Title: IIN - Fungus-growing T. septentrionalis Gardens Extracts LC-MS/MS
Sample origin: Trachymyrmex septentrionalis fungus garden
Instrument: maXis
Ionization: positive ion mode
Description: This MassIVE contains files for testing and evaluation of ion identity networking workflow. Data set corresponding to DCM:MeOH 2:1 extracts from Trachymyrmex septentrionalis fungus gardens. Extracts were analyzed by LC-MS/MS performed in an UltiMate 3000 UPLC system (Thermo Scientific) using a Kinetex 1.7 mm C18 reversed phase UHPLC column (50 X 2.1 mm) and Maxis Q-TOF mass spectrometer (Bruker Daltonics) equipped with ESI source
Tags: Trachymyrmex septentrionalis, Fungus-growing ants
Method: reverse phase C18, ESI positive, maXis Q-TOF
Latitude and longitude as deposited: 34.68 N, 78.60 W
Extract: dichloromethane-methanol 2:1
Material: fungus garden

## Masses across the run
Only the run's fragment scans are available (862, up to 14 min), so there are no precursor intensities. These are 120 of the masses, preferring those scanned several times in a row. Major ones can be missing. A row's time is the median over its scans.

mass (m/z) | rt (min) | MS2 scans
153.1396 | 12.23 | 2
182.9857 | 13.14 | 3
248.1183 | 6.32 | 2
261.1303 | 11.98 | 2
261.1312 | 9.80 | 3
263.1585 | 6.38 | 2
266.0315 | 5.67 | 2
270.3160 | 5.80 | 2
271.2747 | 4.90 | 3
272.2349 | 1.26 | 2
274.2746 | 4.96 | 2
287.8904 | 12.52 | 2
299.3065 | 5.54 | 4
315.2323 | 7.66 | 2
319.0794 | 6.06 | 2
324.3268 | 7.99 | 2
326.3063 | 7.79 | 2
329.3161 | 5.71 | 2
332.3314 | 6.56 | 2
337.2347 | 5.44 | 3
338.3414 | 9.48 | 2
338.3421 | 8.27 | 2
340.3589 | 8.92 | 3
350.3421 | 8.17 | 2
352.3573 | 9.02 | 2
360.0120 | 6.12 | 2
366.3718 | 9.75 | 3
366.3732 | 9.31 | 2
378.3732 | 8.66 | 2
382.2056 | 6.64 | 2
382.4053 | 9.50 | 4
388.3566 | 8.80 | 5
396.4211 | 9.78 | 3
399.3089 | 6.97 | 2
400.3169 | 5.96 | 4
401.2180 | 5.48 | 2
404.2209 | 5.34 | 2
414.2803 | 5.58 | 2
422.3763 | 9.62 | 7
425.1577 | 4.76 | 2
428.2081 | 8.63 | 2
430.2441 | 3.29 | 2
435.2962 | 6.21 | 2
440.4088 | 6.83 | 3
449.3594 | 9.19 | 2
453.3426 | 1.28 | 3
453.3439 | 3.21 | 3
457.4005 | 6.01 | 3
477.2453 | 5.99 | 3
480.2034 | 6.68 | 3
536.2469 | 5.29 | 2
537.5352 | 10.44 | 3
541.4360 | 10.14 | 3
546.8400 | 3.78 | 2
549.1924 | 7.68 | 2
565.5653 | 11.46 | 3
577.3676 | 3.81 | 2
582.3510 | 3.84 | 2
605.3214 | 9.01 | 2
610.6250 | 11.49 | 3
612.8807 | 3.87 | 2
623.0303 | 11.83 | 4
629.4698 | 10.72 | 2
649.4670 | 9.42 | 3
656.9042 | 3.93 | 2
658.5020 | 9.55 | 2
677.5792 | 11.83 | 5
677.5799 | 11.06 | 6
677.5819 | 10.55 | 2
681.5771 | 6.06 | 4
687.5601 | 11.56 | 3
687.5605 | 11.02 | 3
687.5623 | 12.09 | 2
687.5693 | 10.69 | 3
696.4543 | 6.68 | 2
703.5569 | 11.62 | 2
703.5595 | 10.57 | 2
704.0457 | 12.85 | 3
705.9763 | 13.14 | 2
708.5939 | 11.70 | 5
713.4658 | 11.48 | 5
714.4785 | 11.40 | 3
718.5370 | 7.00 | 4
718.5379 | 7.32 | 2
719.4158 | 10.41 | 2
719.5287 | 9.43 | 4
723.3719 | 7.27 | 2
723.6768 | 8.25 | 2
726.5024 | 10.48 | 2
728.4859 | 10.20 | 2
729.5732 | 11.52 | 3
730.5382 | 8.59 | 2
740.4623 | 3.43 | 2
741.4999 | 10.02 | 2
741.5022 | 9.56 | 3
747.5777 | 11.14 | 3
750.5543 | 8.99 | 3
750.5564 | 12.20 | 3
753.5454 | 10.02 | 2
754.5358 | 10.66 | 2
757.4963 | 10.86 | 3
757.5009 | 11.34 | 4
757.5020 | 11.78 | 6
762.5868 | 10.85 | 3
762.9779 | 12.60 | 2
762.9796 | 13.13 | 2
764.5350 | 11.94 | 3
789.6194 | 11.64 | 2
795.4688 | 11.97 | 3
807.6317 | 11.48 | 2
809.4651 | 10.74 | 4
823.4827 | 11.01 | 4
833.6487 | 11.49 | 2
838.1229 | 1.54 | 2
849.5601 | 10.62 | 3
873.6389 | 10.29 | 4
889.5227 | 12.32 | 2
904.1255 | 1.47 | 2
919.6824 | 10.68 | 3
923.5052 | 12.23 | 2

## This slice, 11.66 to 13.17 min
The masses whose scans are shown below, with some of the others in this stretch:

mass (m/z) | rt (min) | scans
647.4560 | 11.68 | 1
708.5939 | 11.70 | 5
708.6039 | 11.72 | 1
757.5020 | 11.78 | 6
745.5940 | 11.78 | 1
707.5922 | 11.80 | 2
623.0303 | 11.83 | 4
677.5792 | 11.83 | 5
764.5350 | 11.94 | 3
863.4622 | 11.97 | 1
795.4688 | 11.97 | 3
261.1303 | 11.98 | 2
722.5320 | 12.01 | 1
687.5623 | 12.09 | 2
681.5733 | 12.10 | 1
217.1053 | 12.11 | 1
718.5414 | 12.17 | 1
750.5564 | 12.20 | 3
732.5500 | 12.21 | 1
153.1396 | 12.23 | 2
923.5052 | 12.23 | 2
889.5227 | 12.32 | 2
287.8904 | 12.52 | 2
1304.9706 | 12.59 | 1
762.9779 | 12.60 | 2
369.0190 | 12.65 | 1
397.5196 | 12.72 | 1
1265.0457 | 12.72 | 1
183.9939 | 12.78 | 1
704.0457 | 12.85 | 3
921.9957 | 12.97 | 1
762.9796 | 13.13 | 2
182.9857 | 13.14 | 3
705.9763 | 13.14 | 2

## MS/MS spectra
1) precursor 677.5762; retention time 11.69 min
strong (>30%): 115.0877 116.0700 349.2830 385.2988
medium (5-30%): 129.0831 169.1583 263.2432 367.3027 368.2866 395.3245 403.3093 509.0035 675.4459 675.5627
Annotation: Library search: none. No formula scored well. Fragments with one fitting formula: 116.0700 C5H10NO2+, 115.0877 C5H11N2O+.

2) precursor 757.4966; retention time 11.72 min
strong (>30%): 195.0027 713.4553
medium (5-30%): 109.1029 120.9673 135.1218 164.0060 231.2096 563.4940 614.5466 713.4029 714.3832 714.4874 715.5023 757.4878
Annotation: Ion formula probably C39H75NaO10P+.

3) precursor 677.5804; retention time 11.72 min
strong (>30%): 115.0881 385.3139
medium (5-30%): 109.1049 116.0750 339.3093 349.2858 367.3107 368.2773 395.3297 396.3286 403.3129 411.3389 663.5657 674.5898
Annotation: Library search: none. No formula scored well.

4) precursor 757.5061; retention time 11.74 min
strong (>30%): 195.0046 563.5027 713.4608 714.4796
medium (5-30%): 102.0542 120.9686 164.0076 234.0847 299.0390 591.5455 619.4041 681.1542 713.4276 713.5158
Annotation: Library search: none. No formula scored well. Mass differences fit CO2 to 713.5158. Fragments with one fitting formula: 102.0542 C4H8NO2+.

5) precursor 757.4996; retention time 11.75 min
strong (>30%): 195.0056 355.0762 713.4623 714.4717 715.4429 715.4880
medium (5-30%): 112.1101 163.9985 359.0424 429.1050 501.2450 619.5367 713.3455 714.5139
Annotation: Ion formula probably C39H75NaO10P+. A better scan would help confirm this.

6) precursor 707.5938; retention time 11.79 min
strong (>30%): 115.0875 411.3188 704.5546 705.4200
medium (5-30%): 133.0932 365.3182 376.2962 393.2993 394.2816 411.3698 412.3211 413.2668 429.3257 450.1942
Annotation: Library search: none. No formula scored well. Fragments with one fitting formula: 115.0875 C5H11N2O+.

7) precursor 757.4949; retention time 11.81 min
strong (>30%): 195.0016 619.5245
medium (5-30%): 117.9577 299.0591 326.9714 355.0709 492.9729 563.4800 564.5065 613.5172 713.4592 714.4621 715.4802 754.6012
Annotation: Ion formula probably C39H75NaO10P+.
Fragment ions:
  195.0016 = C3H9NaO6P+
  613.5172 = C38H70NaO4+
  619.5245 = C37H72NaO5+

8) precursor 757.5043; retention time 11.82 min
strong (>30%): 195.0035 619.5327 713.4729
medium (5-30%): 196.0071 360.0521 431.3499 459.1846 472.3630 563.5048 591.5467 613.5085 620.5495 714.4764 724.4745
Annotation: Ion formula probably C39H75NaO10P+.

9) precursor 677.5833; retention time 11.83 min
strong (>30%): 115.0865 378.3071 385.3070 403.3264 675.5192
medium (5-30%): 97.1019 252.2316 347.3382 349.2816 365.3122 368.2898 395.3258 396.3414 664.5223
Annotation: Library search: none. No formula scored well. Fragments with one fitting formula: 115.0865 C5H11N2O+, 97.1019 C7H13+.

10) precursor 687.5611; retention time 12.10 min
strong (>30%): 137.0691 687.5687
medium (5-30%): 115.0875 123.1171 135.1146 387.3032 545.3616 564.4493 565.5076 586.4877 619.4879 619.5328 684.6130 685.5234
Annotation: Ion formula probably C40H76N2NaO5+. Another ion of the same compound would help confirm this.
Fragment ions:
  115.0875 = C5H11N2O+
  123.1171 = C9H15+
  137.0691 = C5H10N2NaO+
  687.5687 = C40H76N2NaO5+ precursor

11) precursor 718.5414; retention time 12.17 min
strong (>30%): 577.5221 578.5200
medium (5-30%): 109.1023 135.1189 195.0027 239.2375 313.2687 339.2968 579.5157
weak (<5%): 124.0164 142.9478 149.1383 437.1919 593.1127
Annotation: PE 34:1, C39H76NO8P, [M+H]+; phosphatidylethanolamine by its class-specific fragments.
Fragment ions:
  109.1023 = C8H13+
  124.0164 = C2H7NO3P+
  239.2375 = C16H31O+
  577.5221 = C37H69O4+

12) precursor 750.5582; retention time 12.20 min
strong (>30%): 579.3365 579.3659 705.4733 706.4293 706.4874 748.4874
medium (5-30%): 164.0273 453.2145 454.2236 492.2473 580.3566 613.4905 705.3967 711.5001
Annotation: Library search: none. No formula scored well.

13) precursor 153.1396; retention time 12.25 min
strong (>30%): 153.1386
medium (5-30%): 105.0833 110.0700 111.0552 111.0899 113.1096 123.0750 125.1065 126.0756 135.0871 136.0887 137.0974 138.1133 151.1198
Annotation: Composition C9H17N2+; not identified further. A better scan would help confirm this.

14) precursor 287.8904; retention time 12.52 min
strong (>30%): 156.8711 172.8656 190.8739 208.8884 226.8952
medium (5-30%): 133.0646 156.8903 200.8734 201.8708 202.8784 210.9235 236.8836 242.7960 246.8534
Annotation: Ion formula probably C4H5Cl2KNO5S+. A better scan would help confirm this.

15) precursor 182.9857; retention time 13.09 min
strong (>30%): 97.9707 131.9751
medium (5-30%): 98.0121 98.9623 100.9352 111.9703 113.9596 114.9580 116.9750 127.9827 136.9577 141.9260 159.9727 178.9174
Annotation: Reads as inorganic or metal-containing ion.

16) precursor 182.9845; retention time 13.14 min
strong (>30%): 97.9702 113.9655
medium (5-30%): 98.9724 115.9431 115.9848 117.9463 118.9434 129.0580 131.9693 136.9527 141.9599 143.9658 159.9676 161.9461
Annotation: Reads as inorganic or metal-containing ion.

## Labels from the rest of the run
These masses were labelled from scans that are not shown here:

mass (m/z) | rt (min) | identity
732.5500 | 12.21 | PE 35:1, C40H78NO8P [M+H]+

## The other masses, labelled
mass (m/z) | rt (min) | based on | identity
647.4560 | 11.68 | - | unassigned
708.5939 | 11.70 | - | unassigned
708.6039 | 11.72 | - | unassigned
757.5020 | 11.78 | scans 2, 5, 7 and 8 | tentatively C39H75NaO10P+
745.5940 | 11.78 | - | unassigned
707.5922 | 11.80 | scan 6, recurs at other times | unassigned (perhaps background, or a peak's tail)
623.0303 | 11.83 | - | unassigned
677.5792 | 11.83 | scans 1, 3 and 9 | unassigned
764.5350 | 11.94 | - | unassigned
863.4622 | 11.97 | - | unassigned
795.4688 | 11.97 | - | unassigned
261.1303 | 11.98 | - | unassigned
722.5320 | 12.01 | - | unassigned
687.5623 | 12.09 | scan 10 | tentatively C40H76N2NaO5+
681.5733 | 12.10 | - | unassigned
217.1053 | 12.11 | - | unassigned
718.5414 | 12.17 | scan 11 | PE 34:1, C39H76NO8P [M+H]+
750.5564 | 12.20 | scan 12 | unassigned
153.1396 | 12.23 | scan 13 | probably C9H17N2+
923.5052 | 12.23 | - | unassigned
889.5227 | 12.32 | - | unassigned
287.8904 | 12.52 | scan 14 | tentatively C4H5Cl2KNO5S+
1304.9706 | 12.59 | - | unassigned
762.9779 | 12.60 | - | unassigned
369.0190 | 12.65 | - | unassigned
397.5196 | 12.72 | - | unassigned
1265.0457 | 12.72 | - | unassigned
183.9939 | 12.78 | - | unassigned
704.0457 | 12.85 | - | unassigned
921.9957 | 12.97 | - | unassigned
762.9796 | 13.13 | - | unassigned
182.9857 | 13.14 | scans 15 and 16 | probably an inorganic or metal-containing ion
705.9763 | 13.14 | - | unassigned